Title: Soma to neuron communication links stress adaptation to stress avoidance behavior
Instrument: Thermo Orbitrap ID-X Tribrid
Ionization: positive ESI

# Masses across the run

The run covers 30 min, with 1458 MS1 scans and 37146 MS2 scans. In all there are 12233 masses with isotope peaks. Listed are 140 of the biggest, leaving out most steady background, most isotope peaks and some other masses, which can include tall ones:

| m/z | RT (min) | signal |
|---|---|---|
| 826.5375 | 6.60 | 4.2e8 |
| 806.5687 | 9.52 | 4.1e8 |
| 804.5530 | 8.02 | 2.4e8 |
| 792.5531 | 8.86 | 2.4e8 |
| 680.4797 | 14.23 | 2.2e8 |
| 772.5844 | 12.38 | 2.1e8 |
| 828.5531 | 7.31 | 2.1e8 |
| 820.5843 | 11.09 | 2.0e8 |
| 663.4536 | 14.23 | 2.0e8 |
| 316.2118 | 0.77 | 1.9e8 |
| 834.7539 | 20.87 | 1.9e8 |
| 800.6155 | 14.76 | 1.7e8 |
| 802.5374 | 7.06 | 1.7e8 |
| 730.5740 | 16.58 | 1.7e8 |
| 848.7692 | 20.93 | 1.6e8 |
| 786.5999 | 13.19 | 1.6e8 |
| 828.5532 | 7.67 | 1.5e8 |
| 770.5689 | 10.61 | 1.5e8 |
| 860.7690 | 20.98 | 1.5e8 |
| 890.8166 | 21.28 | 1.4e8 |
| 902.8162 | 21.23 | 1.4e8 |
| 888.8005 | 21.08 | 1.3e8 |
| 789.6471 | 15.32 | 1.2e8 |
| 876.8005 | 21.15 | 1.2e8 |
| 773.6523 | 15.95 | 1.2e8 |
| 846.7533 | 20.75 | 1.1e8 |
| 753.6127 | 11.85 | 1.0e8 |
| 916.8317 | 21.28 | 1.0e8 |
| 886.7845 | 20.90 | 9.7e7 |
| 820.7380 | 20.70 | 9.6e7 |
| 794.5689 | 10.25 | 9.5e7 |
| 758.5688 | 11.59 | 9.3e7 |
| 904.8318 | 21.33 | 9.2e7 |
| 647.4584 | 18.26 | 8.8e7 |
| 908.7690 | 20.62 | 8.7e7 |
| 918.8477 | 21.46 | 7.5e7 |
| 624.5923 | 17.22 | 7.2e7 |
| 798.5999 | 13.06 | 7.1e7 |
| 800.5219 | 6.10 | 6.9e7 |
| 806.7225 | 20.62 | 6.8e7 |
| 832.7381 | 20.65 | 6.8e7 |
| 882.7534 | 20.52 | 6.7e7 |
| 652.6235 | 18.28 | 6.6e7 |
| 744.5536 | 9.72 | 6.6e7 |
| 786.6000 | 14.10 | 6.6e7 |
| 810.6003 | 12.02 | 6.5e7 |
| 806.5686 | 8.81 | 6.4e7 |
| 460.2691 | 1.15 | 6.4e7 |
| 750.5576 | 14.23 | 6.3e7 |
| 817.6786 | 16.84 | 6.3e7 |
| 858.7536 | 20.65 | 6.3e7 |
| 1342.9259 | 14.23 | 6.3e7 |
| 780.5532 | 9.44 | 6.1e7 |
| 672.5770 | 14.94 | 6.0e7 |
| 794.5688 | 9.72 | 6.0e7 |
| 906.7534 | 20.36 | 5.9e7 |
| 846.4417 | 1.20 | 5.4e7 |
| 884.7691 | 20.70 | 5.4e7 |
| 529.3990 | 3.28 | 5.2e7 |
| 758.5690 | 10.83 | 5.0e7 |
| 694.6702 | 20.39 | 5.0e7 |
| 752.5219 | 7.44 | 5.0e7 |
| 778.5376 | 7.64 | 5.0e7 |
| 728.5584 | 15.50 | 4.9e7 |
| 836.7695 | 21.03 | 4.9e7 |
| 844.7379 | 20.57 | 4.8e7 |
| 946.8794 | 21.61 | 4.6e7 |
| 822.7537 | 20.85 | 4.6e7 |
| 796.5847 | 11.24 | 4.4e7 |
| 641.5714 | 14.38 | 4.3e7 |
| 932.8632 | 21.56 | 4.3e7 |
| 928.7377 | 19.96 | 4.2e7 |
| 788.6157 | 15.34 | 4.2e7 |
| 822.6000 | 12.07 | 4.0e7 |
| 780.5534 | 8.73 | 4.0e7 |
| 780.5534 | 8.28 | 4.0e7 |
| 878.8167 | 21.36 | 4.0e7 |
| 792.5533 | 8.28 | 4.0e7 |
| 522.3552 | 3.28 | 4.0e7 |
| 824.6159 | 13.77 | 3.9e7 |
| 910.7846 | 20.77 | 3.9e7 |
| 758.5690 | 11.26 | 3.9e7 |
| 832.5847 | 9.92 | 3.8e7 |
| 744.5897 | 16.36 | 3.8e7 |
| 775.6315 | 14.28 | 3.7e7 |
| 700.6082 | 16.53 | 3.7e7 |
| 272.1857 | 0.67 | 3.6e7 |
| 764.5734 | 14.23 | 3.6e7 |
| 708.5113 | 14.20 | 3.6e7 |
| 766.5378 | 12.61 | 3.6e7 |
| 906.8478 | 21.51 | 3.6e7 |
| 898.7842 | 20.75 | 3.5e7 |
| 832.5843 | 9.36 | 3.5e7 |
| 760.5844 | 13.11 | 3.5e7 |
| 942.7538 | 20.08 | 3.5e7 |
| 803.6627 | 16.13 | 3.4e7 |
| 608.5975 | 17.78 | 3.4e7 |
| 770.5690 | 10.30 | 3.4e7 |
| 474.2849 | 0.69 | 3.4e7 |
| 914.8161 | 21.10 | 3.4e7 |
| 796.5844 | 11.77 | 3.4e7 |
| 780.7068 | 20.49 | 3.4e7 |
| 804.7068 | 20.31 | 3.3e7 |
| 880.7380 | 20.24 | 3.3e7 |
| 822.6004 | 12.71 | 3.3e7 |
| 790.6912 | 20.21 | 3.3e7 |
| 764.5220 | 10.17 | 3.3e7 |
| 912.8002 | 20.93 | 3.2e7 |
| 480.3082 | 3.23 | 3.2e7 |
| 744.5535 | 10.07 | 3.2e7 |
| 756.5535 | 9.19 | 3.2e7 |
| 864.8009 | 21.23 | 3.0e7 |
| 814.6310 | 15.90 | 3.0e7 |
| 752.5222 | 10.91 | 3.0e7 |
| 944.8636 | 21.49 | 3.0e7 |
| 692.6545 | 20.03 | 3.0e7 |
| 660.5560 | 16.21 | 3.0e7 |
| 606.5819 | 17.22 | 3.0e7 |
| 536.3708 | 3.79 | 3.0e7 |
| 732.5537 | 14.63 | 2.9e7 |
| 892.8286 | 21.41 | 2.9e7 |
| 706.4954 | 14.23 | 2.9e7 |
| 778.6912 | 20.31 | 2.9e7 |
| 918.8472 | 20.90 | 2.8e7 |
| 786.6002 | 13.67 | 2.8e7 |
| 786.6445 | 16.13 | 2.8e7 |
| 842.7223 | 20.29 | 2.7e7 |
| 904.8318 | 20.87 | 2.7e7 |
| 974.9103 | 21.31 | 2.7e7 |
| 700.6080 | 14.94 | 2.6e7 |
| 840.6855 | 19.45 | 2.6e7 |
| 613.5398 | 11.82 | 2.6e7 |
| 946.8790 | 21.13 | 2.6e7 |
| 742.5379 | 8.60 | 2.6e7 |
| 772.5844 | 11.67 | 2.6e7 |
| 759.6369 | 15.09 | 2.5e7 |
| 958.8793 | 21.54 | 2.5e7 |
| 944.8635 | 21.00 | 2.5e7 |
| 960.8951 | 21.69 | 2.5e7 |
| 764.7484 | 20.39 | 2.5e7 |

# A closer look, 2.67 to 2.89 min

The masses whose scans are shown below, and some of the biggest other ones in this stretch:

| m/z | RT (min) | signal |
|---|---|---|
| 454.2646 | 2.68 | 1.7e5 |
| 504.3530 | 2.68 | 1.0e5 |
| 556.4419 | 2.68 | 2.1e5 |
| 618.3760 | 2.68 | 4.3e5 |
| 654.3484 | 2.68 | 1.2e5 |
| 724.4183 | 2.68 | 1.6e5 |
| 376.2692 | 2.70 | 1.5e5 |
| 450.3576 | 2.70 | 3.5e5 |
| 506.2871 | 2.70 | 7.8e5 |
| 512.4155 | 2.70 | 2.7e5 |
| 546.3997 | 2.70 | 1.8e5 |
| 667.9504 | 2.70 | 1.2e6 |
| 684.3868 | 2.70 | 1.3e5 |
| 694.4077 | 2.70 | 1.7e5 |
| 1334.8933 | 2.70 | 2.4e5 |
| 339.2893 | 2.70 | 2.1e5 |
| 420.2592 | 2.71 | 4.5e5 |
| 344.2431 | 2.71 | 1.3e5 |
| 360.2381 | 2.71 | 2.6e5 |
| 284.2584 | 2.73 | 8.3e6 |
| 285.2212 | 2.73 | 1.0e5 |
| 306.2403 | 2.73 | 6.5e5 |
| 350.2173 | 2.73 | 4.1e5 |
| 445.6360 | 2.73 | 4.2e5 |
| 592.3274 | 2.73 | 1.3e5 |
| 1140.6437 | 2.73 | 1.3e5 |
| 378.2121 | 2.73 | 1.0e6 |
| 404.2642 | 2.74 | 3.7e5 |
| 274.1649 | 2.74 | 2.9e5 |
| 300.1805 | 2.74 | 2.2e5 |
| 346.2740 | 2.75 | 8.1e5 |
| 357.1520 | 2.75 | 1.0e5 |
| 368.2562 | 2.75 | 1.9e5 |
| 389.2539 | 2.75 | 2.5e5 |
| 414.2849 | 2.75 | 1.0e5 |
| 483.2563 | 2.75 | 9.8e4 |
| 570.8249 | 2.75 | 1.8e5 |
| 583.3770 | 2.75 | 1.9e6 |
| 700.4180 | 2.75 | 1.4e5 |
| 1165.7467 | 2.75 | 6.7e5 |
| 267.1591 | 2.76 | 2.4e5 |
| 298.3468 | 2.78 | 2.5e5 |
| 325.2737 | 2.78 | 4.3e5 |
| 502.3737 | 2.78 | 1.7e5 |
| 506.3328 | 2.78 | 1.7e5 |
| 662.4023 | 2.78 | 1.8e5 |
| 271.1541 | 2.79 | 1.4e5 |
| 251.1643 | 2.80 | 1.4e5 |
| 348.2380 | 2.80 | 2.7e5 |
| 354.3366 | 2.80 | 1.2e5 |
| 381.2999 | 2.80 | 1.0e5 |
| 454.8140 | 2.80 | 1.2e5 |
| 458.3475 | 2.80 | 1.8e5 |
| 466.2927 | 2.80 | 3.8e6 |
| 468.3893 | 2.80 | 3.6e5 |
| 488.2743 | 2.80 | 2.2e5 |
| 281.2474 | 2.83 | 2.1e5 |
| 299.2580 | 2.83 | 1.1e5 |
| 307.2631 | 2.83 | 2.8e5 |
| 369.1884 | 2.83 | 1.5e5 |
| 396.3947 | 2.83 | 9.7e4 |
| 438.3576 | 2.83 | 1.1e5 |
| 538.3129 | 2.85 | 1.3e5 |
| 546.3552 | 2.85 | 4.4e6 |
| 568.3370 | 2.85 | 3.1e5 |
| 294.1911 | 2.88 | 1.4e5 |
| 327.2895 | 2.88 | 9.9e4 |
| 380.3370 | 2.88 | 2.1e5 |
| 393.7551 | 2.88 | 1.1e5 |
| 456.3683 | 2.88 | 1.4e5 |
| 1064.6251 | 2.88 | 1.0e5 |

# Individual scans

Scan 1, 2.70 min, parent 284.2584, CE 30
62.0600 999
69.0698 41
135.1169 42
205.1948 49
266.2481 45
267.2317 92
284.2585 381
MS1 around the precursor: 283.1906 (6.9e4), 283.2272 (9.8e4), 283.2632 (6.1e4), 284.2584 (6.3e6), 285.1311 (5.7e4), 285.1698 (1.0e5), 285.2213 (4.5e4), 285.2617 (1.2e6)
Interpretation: Fragments are those of a N-acylethanolamine. Mass fits NAE 15:1, C17H33NO2, as [M+H]+. The chain is known only by its carbons and double bonds.
Assigned peaks:
284.2585 C17H34NO2+ precursor
267.2317 C17H31O2+ (loss of NH3)
266.2481 C17H32NO+ (loss of H2O)
205.1948 C15H25+
135.1169 C10H15+
69.0698 C5H9+
62.0600 C2H8NO+

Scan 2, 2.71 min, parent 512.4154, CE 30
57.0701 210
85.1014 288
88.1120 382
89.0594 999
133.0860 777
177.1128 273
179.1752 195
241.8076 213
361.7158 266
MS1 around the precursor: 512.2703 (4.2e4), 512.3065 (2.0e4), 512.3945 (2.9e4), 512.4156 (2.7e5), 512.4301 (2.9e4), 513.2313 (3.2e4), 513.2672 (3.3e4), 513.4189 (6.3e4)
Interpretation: The ion is C26H58NO8+. Class: Organooxygen compounds.
Assigned peaks:
133.0860 C6H13O3+
89.0594 C4H9O2+
85.1014 C6H13+
57.0701 C4H9+

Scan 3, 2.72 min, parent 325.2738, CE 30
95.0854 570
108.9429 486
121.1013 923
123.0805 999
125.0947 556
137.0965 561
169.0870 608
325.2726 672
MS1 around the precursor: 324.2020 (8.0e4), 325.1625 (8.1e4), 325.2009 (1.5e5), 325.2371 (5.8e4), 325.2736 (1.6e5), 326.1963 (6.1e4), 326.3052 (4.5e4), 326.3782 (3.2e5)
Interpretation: The ion is C20H37O3+.
Assigned peaks:
325.2726 C20H37O3+ precursor
137.0965 C9H13O+
123.0805 C8H11O+
121.1013 C9H13+
95.0854 C7H11+

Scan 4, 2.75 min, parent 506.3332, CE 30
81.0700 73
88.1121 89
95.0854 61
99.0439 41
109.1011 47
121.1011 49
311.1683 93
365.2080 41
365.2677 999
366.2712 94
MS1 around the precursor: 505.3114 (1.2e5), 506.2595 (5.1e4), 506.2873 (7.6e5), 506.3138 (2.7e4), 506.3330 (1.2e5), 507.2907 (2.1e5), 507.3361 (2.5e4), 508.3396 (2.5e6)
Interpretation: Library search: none. No formula scored well. Small ions: 95.0854 C7H11+, 88.1121 C5H14N+, 81.0700 C6H9+. The spectrum may be mixed.

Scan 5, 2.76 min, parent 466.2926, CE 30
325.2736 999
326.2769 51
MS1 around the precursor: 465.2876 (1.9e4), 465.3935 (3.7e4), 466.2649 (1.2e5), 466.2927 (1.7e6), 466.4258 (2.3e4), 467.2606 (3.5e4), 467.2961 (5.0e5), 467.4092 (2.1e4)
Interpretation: LPE 17:1, C22H44NO7P, [M+H]+; lysophosphatidylethanolamine by its class-specific fragments.
Assigned peaks:
325.2736 C20H37O3+

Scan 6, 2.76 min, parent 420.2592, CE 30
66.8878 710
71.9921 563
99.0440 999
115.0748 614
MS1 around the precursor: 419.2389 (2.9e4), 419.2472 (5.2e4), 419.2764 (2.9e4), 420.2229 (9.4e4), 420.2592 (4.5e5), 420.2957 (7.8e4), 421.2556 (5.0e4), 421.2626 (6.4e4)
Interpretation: Tentative composition C20H38NO8+. This scan alone may not settle the call.
Assigned peaks:
115.0748 C6H11O2+
99.0440 C5H7O2+

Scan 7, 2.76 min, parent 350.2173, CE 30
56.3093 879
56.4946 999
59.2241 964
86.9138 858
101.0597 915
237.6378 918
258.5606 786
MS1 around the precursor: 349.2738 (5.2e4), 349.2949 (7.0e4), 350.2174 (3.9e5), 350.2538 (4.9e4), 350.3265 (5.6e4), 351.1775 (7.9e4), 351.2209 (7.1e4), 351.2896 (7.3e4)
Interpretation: Tentative composition C16H32NO7+. Another ion of the same compound would help confirm this. Much of the strong signal is not assigned to this ion.

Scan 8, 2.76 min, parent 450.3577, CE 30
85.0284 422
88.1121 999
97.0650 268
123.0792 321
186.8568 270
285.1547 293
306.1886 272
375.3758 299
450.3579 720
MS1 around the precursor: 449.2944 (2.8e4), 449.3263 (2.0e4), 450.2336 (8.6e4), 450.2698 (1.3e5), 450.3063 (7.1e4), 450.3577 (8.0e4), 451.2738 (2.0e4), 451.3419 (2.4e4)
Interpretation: Tentative composition C27H48NO4+. This scan alone may not settle the call. The spectrum may be mixed.
Assigned peaks:
450.3579 C27H48NO4+ precursor
123.0792 C8H11O+
97.0650 C6H9O+
88.1121 C5H14N+
85.0284 C4H5O2+

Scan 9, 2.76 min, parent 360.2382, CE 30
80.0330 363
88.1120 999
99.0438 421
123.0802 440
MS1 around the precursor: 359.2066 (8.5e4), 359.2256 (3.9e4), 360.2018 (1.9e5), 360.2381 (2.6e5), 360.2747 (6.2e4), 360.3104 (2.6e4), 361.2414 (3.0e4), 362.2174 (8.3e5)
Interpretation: Tentative composition C18H34NO6+. This scan alone may not settle the call. The spectrum may be mixed.
Assigned peaks:
123.0802 C8H11O+
99.0438 C5H7O2+
88.1120 C5H14N+

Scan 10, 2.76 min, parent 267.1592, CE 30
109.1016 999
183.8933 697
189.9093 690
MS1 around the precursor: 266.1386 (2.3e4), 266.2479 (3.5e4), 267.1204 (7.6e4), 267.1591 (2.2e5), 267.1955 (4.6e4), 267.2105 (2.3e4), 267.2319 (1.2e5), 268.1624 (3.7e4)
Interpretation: The ion is C15H23O4+. This scan alone may not settle the call. The spectrum may be mixed.

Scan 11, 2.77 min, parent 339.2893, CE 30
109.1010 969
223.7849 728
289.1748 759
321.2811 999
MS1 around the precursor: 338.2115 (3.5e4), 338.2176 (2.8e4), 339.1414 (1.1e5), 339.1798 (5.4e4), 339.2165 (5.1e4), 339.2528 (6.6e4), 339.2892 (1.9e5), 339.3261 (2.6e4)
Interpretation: Tentative composition C21H39O3+. This scan alone may not settle the call. The spectrum may be mixed.

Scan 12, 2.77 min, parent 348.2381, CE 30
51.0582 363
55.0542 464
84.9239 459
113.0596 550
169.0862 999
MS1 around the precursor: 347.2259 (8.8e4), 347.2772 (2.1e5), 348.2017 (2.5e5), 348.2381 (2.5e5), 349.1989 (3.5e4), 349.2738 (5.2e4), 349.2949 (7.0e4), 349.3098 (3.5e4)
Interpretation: The ion is C17H34NO6+. This scan alone may not settle the call. The spectrum may be mixed.
Assigned peaks:
169.0862 C9H13O3+
113.0596 C6H9O2+
55.0542 C4H7+

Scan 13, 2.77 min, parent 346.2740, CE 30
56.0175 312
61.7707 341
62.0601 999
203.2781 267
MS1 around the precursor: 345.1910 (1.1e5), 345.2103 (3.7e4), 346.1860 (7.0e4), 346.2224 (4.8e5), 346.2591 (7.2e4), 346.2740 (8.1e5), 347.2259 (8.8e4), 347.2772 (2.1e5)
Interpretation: A weak lead: NAE 20:5, C22H35NO2, [M+H]+. This scan alone may not settle the call.
Assigned peaks:
62.0601 C2H8NO+

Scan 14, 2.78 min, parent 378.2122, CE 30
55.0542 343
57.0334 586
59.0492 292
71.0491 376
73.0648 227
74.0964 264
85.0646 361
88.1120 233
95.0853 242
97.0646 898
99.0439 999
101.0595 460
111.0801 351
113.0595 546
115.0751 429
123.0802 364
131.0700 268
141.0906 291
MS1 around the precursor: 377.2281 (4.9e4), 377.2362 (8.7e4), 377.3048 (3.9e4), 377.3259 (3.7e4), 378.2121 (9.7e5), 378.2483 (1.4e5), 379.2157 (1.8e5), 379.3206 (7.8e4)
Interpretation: The ion is C17H32NO8+.
Assigned peaks:
141.0906 C8H13O2+
131.0700 C6H11O3+
123.0802 C8H11O+
115.0751 C6H11O2+
113.0595 C6H9O2+
111.0801 C7H11O+
101.0595 C5H9O2+
99.0439 C5H7O2+
97.0646 C6H9O+
95.0853 C7H11+
85.0646 C5H9O+
73.0648 C4H9O+
71.0491 C4H7O+
59.0492 C3H7O+
57.0334 C3H5O+
55.0542 C4H7+

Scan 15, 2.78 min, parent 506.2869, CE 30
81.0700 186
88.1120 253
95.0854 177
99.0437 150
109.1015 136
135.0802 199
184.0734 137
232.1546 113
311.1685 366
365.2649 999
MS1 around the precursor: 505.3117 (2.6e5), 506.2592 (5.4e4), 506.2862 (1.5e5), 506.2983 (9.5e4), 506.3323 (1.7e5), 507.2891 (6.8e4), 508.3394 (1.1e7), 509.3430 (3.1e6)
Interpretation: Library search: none. No formula scored well. Small ions: 135.0802 C9H11O+, 99.0437 C5H7O2+, 95.0854 C7H11+, 88.1120 C5H14N+, 81.0700 C6H9+. The spectrum may be mixed.

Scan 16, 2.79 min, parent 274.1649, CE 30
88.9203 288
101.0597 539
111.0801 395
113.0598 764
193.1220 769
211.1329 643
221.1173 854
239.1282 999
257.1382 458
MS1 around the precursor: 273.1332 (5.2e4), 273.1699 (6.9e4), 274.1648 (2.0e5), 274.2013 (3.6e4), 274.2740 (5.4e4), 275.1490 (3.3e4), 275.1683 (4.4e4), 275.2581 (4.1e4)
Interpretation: Ion C13H24NO5+, likely [M+NH4]+ of C13H20O5; structure open.
Assigned peaks:
257.1382 C13H21O5+ (loss of NH3)
239.1282 C13H19O4+ (loss of H2O + NH3)
221.1173 C13H17O3+ (loss of 2 H2O + NH3)
211.1329 C12H19O3+ (loss of CH5NO2)
193.1220 C12H17O2+
113.0598 C6H9O2+
111.0801 C7H11O+
101.0597 C5H9O2+
Ranked candidates for C13H20O5 [M+NH4]+:
CC1CC(C)(C2OC(=O)C(C)C(O)C2C)OC1=O, p=0.20
CC(=O)C1(C)CC2(O)CC(C)(C(C)=O)OC2(C)O1, p=0.08
not listed, p=0.72

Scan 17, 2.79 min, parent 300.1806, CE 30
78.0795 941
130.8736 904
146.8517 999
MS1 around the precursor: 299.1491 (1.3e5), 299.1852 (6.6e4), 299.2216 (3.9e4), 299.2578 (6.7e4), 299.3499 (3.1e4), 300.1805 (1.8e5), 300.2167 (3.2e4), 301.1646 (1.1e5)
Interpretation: Tentative composition C15H26NO5+. This scan alone may not settle the call. Much of the strong signal is not assigned to this ion.

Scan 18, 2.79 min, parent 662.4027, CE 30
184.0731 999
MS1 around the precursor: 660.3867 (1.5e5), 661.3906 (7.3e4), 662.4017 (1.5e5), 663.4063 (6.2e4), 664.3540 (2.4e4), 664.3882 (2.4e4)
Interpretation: Ion C33H61NO10P+, likely [M+H]+ of C33H60NO10P; structure open. Class: Glycerophospholipids.
Assigned peaks:
184.0731 C5H15NO4P+

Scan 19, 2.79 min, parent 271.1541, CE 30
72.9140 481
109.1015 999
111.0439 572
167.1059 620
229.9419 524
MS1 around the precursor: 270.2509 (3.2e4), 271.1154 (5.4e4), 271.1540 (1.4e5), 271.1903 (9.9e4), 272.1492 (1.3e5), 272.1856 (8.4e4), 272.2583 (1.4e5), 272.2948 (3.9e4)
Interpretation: Tentative composition C14H23O5+. Another ion of the same compound would help confirm this. The spectrum may be mixed.
Assigned peaks:
167.1059 C10H15O2+
111.0439 C6H7O2+
109.1015 C8H13+

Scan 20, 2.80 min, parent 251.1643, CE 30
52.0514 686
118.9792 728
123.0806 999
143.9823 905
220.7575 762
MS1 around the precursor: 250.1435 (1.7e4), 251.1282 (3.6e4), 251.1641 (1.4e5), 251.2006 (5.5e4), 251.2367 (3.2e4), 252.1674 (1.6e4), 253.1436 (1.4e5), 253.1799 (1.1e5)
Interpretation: Tentative composition C15H23O3+. This scan alone may not settle the call. Much of the strong signal is not assigned to this ion.

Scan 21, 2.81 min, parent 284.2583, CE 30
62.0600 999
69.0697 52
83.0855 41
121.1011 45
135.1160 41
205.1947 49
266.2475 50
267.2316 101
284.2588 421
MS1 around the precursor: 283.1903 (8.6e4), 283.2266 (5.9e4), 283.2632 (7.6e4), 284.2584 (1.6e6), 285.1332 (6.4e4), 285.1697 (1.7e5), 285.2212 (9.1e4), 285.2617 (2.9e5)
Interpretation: [M+H]+ of NAE 15:1, C17H33NO2 (rule-based lipid annotation).
Assigned peaks:
284.2588 C17H34NO2+ precursor
267.2316 C17H31O2+ (loss of NH3)
266.2475 C17H32NO+ (loss of H2O)
205.1947 C15H25+
135.1160 C10H15+
121.1011 C9H13+
83.0855 C6H11+
69.0697 C5H9+
62.0600 C2H8NO+

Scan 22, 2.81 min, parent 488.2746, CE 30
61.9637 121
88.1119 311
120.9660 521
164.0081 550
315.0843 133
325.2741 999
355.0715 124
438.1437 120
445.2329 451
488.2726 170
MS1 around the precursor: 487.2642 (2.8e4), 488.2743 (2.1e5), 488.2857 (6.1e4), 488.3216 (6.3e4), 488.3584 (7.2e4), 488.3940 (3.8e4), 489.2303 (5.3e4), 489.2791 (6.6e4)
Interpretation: Comes out with scan 5, and the two masses fit one molecule, C22H44NO7P, as [M+H]+ there and [M+Na]+ here. So this ion is probably C22H44NNaO7P+.
Assigned peaks:
488.2726 C22H44NNaO7P+ precursor
445.2329 C20H39NaO7P+ (loss of C2H5N)
164.0081 C2H8NNaO4P+
88.1119 C5H14N+

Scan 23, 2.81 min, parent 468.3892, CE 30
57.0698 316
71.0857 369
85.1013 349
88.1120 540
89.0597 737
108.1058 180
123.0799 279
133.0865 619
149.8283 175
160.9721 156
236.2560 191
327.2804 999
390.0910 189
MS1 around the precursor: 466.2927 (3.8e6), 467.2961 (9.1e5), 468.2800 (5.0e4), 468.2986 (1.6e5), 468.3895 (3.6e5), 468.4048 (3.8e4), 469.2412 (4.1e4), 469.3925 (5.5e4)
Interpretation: Tentative composition C24H54NO7+. This scan alone may not settle the call.
Assigned peaks:
123.0799 C8H11O+
85.1013 C6H13+
71.0857 C5H11+
57.0698 C4H9+

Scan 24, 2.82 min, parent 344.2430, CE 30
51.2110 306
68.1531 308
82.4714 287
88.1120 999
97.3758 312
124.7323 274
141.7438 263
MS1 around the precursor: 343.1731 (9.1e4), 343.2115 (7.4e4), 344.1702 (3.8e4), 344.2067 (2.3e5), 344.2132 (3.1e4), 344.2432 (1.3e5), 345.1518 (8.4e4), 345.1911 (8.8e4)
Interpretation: Tentative composition C18H34NO5+. Another ion of the same compound would help confirm this. Much of the strong signal is not assigned to this ion. The spectrum may be mixed.

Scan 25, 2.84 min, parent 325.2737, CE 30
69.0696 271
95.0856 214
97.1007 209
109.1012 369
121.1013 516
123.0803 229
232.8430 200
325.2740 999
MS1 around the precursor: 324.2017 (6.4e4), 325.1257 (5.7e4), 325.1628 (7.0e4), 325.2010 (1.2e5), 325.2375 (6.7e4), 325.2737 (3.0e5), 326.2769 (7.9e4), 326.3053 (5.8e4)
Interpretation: Comes out with scan 5, whose fragments include this mass, so it may be a piece formed before the scan. Going by this scan only: The ion is C20H37O3+.
Assigned peaks:
325.2740 C20H37O3+ precursor
123.0803 C8H11O+
121.1013 C9H13+
109.1012 C8H13+
97.1007 C7H13+
95.0856 C7H11+
69.0696 C5H9+

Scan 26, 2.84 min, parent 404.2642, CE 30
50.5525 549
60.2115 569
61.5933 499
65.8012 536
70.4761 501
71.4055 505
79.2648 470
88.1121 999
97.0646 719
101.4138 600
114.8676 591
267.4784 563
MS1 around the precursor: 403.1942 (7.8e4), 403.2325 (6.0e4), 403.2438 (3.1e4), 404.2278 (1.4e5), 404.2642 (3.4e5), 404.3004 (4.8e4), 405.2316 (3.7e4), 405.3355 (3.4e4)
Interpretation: Tentative composition C20H38NO7+. This scan alone may not settle the call. Much of the strong signal is not assigned to this ion.

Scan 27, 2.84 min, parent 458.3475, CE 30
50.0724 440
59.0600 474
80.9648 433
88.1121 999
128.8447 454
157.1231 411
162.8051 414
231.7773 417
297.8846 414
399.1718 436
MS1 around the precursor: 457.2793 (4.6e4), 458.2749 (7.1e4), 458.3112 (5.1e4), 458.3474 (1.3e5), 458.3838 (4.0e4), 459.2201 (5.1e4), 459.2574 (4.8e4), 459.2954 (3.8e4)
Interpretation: Tentative composition C25H48NO6+. This scan alone may not settle the call. Much of the strong signal is not assigned to this ion. The spectrum may be mixed.

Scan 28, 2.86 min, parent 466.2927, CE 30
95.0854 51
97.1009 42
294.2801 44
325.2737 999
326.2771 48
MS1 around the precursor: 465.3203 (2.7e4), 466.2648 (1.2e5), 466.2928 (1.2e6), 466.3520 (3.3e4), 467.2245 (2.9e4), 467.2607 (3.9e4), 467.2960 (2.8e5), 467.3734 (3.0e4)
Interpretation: lysophosphatidylethanolamine; LPE 17:1; C22H44NO7P; [M+H]+.
Assigned peaks:
325.2737 C20H37O3+
97.1009 C7H13+
95.0854 C7H11+

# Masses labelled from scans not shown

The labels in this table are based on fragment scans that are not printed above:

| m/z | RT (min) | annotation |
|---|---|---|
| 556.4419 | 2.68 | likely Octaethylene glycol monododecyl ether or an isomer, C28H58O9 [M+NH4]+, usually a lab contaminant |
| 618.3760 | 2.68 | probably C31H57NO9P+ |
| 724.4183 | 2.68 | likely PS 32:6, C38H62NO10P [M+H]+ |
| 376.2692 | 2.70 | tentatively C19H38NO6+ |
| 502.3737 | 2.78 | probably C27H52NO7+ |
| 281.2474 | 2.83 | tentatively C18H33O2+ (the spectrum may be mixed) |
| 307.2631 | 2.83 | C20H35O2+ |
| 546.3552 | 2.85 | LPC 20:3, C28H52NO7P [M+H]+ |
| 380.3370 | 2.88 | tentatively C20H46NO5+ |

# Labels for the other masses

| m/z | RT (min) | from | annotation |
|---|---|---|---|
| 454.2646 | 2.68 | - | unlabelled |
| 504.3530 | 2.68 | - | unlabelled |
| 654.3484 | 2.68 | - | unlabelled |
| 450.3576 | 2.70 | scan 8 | tentatively C27H48NO4+ (the spectrum may be mixed) |
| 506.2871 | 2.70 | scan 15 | unlabelled |
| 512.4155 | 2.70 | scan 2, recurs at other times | C26H58NO8+ (perhaps background, or a peak's tail) |
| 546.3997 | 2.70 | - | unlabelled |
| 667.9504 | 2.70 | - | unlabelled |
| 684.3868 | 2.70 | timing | probably [M+Na]+ of the molecule that gives 662.4023 (C33H60NO10P) |
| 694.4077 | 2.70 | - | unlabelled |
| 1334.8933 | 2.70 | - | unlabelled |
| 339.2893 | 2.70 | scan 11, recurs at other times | tentatively C21H39O3+ (the spectrum may be mixed) (perhaps background, or a peak's tail) |
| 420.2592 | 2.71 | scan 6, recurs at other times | tentatively C20H38NO8+ (perhaps background, or a peak's tail) |
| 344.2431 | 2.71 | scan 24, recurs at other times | tentatively C18H34NO5+ (the spectrum may be mixed) (perhaps background, or a peak's tail) |
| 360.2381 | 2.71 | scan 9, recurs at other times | tentatively C18H34NO6+ (the spectrum may be mixed) (perhaps background, or a peak's tail) |
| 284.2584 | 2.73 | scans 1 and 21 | NAE 15:1, C17H33NO2 [M+H]+ |
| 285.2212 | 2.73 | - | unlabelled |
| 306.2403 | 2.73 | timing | probably [M+Na]+ of the molecule that gives 284.2584 (NAE 15:1) |
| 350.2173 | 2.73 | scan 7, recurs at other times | tentatively C16H32NO7+ (the spectrum may be mixed) (perhaps background, or a peak's tail) |
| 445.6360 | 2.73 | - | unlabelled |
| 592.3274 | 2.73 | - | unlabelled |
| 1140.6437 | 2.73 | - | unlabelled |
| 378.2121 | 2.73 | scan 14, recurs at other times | C17H32NO8+ (perhaps background, or a peak's tail) |
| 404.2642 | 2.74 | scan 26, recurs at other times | tentatively C20H38NO7+ (the spectrum may be mixed) (perhaps background, or a peak's tail) |
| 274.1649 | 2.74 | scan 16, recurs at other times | probably C13H20O5 [M+NH4]+ (perhaps background, or a peak's tail) |
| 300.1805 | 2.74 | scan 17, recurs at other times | tentatively C15H26NO5+ (the spectrum may be mixed) (perhaps background, or a peak's tail) |
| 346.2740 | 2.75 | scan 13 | tentatively NAE 20:5, C22H35NO2 [M+H]+ |
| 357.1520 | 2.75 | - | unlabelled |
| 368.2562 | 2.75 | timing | probably [M+Na]+ of the molecule that gives 346.2740 (tentatively NAE 20:5) |
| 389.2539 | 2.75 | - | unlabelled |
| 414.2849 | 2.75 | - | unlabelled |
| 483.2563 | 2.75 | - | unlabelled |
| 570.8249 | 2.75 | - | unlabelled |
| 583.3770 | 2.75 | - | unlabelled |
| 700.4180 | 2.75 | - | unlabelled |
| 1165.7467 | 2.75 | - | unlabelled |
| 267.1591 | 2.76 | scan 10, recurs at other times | probably C15H23O4+ (the spectrum may be mixed) (perhaps background, or a peak's tail) |
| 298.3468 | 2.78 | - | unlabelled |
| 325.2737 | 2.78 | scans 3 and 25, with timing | C20H37O3+, probably an in-source fragment of the molecule that gives 466.2927 (LPE 17:1) |
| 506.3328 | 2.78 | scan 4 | unlabelled |
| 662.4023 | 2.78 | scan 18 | probably C33H60NO10P [M+H]+ |
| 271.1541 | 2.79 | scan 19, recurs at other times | tentatively C14H23O5+ (the spectrum may be mixed) (perhaps background, or a peak's tail) |
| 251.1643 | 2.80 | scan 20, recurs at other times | tentatively C15H23O3+ (the spectrum may be mixed) (perhaps background, or a peak's tail) |
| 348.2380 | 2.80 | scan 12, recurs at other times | probably C17H34NO6+ (the spectrum may be mixed) (perhaps background, or a peak's tail) |
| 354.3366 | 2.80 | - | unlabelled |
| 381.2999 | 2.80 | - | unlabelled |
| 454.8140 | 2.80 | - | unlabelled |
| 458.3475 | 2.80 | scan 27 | tentatively C25H48NO6+ (the spectrum may be mixed) |
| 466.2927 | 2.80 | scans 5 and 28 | LPE 17:1, C22H44NO7P [M+H]+ |
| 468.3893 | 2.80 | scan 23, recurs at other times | tentatively C24H54NO7+ (perhaps background, or a peak's tail) |
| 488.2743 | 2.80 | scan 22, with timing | probably [M+Na]+ of the molecule that gives 466.2927 (LPE 17:1) |
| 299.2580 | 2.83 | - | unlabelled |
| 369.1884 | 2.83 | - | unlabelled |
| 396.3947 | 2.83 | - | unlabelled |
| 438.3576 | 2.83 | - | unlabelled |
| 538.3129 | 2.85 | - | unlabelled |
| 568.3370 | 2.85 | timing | probably [M+Na]+ of the molecule that gives 546.3552 (LPC 20:3) |
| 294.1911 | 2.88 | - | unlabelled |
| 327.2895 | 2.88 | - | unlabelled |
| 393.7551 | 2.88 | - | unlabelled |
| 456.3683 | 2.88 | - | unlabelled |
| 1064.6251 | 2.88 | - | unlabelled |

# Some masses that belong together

- At 2.73 min, 2 masses probably come from one molecule, NAE 15:1 (C17H33NO2): 284.2584 [M+H]+ and 306.2403 [M+Na]+.
- At 2.75 min, 2 masses probably come from one molecule, tentatively NAE 20:5 (C22H35NO2): 346.2740 [M+H]+ and 368.2562 [M+Na]+.
- At 2.78 min, 2 masses probably come from one molecule, C33H60NO10P: 662.4023 [M+H]+ and 684.3868 [M+Na]+.
- At 2.80 min, 3 masses probably come from one molecule, LPE 17:1 (C22H44NO7P): 466.2927 [M+H]+, 488.2743 [M+Na]+ and 325.2737 fragment.
- At 2.85 min, 2 masses probably come from one molecule, LPC 20:3 (C28H52NO7P): 546.3552 [M+H]+ and 568.3370 [M+Na]+.